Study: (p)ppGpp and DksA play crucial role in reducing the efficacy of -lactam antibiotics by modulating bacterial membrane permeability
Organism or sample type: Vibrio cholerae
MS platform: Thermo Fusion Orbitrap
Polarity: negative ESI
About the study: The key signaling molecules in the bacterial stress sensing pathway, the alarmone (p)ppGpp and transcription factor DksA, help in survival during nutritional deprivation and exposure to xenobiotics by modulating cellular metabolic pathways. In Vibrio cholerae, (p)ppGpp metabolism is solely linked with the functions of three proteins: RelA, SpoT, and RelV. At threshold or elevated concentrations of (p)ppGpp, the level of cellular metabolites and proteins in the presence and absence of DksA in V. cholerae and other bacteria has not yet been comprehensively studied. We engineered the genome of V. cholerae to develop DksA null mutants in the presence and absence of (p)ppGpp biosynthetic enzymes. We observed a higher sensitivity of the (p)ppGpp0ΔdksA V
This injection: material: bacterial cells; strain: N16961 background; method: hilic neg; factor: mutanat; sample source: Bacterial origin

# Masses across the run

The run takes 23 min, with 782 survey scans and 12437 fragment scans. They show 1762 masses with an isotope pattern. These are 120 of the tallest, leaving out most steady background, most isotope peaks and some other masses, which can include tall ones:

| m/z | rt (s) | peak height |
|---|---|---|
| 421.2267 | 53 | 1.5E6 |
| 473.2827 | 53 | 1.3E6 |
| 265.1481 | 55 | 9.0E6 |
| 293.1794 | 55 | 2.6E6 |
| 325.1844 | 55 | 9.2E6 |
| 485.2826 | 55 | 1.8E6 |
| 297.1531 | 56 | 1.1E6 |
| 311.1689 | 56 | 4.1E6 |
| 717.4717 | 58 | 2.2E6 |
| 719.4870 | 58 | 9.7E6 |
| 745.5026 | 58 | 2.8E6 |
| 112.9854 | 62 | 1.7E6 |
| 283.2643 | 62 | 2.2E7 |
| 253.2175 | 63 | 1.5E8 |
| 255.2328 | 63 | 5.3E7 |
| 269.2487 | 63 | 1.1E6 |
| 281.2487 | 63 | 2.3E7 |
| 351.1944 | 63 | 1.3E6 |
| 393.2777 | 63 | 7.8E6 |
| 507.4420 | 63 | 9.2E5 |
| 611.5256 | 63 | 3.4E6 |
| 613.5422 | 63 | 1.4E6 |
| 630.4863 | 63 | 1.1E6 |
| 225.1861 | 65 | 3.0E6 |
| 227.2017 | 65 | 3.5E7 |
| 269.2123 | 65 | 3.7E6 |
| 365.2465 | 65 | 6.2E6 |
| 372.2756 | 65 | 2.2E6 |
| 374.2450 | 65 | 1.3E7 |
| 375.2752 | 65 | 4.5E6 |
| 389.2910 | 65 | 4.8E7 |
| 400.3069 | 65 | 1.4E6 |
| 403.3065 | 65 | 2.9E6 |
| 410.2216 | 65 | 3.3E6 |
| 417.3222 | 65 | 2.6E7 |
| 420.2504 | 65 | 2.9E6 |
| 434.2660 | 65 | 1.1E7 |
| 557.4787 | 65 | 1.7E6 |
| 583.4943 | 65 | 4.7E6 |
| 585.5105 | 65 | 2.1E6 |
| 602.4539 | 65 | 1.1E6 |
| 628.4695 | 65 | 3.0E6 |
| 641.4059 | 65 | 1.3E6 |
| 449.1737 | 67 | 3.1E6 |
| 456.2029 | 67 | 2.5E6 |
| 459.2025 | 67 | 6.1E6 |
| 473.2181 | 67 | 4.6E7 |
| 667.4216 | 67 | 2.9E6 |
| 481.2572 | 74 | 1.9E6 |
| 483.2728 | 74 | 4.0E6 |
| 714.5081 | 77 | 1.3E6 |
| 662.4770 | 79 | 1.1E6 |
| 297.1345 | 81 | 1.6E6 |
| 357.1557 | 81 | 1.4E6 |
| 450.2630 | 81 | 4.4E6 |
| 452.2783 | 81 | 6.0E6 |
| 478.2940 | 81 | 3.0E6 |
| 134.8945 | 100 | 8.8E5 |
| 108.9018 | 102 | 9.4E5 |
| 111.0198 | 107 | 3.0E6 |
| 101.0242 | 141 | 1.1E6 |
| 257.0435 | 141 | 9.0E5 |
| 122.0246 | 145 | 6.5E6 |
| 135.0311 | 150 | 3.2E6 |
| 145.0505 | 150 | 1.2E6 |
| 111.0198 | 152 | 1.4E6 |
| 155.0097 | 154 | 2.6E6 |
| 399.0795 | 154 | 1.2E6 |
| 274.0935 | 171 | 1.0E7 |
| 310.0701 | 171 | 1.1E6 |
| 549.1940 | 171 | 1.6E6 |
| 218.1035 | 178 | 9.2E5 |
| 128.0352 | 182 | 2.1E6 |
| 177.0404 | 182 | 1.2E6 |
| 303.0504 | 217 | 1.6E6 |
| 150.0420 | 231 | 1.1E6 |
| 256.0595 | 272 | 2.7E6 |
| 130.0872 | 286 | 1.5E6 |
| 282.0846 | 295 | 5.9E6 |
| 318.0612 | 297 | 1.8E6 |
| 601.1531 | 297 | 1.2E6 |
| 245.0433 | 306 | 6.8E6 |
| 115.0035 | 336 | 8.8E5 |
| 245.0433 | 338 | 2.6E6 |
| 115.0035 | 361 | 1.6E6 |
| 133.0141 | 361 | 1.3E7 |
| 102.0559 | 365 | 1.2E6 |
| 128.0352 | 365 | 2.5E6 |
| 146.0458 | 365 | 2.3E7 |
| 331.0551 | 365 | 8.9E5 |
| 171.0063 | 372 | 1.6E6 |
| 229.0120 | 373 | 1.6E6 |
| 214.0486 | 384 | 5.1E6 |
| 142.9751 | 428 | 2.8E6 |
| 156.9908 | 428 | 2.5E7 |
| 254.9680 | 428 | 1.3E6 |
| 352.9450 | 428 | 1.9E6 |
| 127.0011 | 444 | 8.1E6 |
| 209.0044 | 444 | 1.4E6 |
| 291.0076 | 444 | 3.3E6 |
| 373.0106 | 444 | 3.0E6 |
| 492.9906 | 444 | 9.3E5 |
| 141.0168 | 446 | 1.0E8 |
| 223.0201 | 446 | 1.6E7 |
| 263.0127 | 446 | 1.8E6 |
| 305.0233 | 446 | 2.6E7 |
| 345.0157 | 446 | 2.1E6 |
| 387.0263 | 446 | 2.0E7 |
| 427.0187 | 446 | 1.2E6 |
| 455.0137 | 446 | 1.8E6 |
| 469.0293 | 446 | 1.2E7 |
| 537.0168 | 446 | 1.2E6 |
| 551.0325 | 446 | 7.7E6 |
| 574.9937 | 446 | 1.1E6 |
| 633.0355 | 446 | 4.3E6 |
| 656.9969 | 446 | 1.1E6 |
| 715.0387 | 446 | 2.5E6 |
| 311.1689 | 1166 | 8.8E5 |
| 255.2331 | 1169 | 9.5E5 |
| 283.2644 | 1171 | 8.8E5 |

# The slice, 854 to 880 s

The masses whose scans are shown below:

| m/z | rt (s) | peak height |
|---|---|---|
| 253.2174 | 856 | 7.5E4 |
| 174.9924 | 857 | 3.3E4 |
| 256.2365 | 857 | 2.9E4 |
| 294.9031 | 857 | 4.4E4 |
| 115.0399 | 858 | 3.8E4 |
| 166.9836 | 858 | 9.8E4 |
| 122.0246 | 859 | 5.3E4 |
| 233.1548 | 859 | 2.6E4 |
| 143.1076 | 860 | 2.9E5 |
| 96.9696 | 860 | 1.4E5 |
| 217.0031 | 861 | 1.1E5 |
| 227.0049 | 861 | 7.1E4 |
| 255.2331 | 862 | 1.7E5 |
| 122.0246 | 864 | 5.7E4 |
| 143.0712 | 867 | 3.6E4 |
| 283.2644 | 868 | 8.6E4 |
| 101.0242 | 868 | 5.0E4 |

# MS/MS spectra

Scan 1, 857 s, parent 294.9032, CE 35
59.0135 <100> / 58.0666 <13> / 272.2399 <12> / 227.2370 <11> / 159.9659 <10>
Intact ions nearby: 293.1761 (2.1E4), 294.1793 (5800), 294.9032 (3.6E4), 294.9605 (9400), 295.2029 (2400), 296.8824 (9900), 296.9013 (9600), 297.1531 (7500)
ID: Likely salt cluster ion: C4H6O8ClK2-. This scan alone may not settle the call. Estimated probability 0.93.

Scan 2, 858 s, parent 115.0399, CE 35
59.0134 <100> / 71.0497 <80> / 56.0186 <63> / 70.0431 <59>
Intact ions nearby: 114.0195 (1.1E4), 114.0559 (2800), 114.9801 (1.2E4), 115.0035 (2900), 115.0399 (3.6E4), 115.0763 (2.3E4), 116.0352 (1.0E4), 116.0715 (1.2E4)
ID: Tentative composition C5H7O3-. Estimated probability 0.89. The spectrum may be mixed.
Assigned peaks: 71.0497 = C4H7O- loss of CO2; 59.0134 = C2H3O2- loss of C3H4O
Candidates for C5H8O3 [M-H]-, with the chance of each: 0.25 5-oxopentanoate, O=CCCCC(=O)O; 0.04 2-(1-hydroxycyclopropyl)acetic acid, O=C(O)CC1(O)CC1; 0.71 something else

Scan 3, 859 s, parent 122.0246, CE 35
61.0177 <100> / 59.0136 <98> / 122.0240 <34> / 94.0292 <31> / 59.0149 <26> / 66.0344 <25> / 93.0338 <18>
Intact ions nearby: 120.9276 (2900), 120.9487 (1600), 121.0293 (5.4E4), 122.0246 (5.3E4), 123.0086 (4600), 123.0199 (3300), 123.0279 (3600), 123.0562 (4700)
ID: Composition C6H4NO2-; not identified further. This scan alone may not settle the call.

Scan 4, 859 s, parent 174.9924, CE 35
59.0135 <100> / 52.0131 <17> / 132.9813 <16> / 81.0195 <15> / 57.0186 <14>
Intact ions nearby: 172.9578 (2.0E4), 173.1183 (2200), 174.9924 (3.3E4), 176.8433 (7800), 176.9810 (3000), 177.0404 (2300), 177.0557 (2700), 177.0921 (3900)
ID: Losses from the precursor: C2H2O to 132.9813.

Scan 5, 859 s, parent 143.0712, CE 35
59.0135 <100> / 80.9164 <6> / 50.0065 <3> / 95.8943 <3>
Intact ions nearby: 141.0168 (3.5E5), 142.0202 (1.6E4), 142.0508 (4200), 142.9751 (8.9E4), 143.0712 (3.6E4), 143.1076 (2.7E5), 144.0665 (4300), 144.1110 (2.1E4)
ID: Ion C7H11O3-, likely [M-H]- of C7H12O3; structure open. Estimated probability 0.77. The spectrum may be mixed.
Assigned peaks: 59.0135 = C2H3O2- loss of C5H8O

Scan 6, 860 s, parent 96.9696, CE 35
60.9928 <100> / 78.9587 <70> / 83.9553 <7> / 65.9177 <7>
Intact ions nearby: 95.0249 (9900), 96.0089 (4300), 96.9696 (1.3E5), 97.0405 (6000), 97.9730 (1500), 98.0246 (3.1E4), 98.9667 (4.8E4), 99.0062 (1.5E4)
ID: Tentative composition CH2ClO3-. This scan alone may not settle the call. Estimated probability 0.83.
Assigned peaks: 78.9587 = CClO2- loss of H2O; 60.9928 = CHO3- loss of HCl
Candidates, with the chance of each: 0.19 chloromethanetriol, OC(O)(O)Cl as [M-H]-; 0.04 Carbonic acid, O=C(O)O as [M+Cl]-; 0.77 something else

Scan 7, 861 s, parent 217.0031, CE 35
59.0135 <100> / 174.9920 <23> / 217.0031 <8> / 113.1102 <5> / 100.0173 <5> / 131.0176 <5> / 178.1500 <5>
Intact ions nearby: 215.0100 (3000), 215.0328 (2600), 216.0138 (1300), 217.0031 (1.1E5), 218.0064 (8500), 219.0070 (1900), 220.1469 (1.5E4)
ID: Losses from the precursor: C2H2O to 174.9920. Tentative formulas, best first: C4H11O6P2-, score 0.11.

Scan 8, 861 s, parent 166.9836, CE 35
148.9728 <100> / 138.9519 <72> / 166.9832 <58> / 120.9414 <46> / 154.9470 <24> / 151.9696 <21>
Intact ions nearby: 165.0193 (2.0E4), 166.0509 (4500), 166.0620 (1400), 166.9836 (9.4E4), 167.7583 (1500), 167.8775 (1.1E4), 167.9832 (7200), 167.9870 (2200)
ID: Reads as inorganic or metal-containing ion. Estimated probability 0.80.

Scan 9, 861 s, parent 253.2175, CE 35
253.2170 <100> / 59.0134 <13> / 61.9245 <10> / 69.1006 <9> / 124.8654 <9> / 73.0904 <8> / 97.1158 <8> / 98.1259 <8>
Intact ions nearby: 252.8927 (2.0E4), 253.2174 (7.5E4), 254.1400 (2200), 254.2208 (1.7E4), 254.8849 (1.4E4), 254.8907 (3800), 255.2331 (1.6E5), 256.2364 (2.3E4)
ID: Tentative composition C16H29O2-.

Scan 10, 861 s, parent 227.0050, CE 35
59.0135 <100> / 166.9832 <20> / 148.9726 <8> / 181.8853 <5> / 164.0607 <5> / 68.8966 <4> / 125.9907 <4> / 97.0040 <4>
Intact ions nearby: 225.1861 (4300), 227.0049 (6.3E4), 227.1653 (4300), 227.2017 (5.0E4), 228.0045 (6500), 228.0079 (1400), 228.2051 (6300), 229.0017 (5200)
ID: Losses from the precursor: C2H4O2 to 166.9832. Tentative formulas, best first: C8H8N2O2PS-, score 0.23; C6H11O5S2-, score 0.11.

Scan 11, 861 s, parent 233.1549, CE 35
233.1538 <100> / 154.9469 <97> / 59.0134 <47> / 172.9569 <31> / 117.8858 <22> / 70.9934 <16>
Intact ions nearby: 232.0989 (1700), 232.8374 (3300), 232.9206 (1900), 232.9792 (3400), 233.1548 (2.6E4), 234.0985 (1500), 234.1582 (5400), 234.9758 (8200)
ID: Tentative composition C15H21O2-. This scan alone may not settle the call. Much of the strong signal is not assigned to this ion.

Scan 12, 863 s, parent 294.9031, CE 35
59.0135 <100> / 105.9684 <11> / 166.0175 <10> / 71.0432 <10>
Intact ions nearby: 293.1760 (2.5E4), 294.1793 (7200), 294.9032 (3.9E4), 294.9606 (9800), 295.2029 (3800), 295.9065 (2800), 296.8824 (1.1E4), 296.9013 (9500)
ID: Likely salt cluster ion: C4H6O8ClK2-. This scan alone may not settle the call. Estimated probability 0.93.

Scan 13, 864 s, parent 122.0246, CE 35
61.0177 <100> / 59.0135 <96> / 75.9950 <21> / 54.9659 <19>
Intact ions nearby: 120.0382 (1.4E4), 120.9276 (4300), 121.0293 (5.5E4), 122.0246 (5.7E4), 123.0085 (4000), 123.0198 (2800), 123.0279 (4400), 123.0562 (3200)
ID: Composition C6H4NO2-; not identified further. This scan alone may not settle the call.

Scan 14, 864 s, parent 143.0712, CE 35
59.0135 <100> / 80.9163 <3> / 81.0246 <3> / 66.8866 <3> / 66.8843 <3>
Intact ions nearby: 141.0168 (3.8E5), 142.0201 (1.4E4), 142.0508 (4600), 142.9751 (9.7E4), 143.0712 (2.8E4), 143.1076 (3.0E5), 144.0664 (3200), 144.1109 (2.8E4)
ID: Ion C7H11O3-, likely [M-H]- of C7H12O3; structure open. Estimated probability 0.80. The spectrum may be mixed.
Assigned peaks: 59.0135 = C2H3O2- loss of C5H8O

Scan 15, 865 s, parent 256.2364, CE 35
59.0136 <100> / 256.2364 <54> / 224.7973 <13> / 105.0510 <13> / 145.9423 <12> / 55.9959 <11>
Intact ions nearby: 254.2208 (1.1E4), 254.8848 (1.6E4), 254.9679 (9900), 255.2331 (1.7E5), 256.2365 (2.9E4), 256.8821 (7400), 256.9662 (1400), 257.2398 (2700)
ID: Ion C16H31O2-, likely [M-H]- of C16H32O2; structure open. What was isolated is the M+1 isotope of that ion. Estimated probability 0.88.

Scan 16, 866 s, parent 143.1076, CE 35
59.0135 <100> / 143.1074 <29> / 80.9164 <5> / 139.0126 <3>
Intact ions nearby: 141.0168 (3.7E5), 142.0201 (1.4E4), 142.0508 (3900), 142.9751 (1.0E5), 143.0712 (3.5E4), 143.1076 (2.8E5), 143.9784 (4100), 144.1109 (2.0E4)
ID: Ion C8H15O2-, likely [M-H]- of C8H16O2; structure open. Estimated probability 0.73.
Assigned peaks: 143.1074 = precursor; 59.0135 = C2H3O2- loss of C6H12
Candidates for C8H16O2 [M-H]-, with the chance of each: 0.25 Hexyl acetate, CCCCCCOC(C)=O; 0.75 something else

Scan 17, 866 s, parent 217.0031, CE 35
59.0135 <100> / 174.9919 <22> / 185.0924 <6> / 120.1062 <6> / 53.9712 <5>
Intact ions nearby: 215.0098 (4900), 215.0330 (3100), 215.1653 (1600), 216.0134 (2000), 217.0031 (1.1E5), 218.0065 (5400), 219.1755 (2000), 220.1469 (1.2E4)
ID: Losses from the precursor: C2H2O to 174.9919.

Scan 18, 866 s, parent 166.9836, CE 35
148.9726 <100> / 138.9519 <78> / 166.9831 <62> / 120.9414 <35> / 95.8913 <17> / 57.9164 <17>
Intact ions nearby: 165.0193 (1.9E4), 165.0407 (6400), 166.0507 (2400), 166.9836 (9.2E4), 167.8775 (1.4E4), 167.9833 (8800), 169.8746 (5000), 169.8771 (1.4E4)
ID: Reads as inorganic or metal-containing ion. Estimated probability 0.65.

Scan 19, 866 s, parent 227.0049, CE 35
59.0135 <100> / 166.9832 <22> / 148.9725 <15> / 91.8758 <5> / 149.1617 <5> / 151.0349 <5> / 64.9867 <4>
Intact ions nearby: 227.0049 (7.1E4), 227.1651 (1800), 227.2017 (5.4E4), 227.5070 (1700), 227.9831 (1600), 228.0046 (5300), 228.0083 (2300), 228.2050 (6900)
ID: Losses from the precursor: C2H4O2 to 166.9832.

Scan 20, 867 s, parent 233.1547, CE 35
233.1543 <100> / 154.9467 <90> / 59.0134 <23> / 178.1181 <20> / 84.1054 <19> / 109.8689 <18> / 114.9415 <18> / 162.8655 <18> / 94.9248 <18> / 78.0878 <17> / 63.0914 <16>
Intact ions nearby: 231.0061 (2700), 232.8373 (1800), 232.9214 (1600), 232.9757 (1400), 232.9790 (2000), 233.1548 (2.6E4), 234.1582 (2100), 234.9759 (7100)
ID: Composition C15H21O2-; not identified further. This scan alone may not settle the call. Much of the strong signal is not assigned to this ion.

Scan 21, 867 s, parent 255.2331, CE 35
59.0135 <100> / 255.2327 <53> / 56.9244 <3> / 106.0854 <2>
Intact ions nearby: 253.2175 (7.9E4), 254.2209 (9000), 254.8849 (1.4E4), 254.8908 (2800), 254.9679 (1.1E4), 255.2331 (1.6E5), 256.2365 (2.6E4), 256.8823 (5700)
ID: Ion C16H31O2-, likely [M-H]- of C16H32O2; structure open. Estimated probability 0.73.
Assigned peaks: 255.2327 = precursor; 59.0135 = C2H3O2-
Candidates for C16H32O2 [M-H]-, with the chance of each: 0.25 Tetradecyl acetate, CCCCCCCCCCCCCCOC(C)=O; 0.04 tetradecan-2-yl acetate, CCCCCCCCCCCCC(C)OC(C)=O; 0.03 tetradecan-7-yl acetate, CCCCCCCC(CCCCCC)OC(C)=O; 0.68 something else

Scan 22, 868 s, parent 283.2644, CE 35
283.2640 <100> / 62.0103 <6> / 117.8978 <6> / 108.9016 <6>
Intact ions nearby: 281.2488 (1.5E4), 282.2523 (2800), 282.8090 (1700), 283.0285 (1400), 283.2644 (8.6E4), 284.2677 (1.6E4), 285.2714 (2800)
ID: Tentative composition C18H35O2-.

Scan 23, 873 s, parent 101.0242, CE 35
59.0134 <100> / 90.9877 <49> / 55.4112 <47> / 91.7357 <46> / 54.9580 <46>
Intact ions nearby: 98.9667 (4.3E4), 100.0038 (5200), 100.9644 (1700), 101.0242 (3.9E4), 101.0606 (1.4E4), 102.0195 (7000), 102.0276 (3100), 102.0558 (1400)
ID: Composition C4H5O3-; not identified further. This scan alone may not settle the call. Much of the strong signal is not assigned to this ion.

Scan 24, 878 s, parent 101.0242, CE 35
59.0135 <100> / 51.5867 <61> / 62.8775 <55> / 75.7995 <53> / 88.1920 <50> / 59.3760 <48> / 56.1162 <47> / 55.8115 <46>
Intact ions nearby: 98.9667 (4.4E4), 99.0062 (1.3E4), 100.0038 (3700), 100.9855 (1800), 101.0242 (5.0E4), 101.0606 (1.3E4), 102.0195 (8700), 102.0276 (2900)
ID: Composition C4H5O3-; not identified further. This scan alone may not settle the call. Much of the strong signal is not assigned to this ion.

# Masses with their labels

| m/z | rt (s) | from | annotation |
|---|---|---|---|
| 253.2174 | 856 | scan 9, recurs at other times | tentatively C16H29O2- (perhaps background, or a peak's tail) |
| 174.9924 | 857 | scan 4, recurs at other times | no label (perhaps background, or a peak's tail) |
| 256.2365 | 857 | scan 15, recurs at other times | perhaps an isotope peak of C16H31O2- (perhaps background, or a peak's tail) |
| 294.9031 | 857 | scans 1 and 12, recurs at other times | probably a salt cluster ion (perhaps background, or a peak's tail) |
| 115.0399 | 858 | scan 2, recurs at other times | tentatively C5H7O3- (the spectrum may be mixed) (perhaps background, or a peak's tail) |
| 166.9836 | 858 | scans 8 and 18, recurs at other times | probably an inorganic or metal-containing ion (perhaps background, or a peak's tail) |
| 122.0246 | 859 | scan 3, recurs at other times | probably C6H4NO2- (perhaps background, or a peak's tail) |
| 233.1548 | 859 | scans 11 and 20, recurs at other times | tentatively C15H21O2- (the spectrum may be mixed) (perhaps background, or a peak's tail) |
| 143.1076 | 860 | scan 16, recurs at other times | probably C8H16O2 [M-H]- (perhaps background, or a peak's tail) |
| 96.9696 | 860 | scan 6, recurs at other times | tentatively CH2ClO3- (perhaps background, or a peak's tail) |
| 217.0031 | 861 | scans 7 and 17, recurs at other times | no label (perhaps background, or a peak's tail) |
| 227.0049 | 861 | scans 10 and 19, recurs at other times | no label (perhaps background, or a peak's tail) |
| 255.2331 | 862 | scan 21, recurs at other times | probably C16H32O2 [M-H]- (perhaps background, or a peak's tail) |
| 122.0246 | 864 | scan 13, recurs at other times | probably C6H4NO2- (perhaps background, or a peak's tail) |
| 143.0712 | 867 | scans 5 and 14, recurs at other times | probably C7H12O3 [M-H]- (the spectrum may be mixed) (perhaps background, or a peak's tail) |
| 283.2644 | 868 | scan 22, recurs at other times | tentatively C18H35O2- (perhaps background, or a peak's tail) |
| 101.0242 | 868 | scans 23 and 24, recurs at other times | probably C4H5O3- (the spectrum may be mixed) (perhaps background, or a peak's tail) |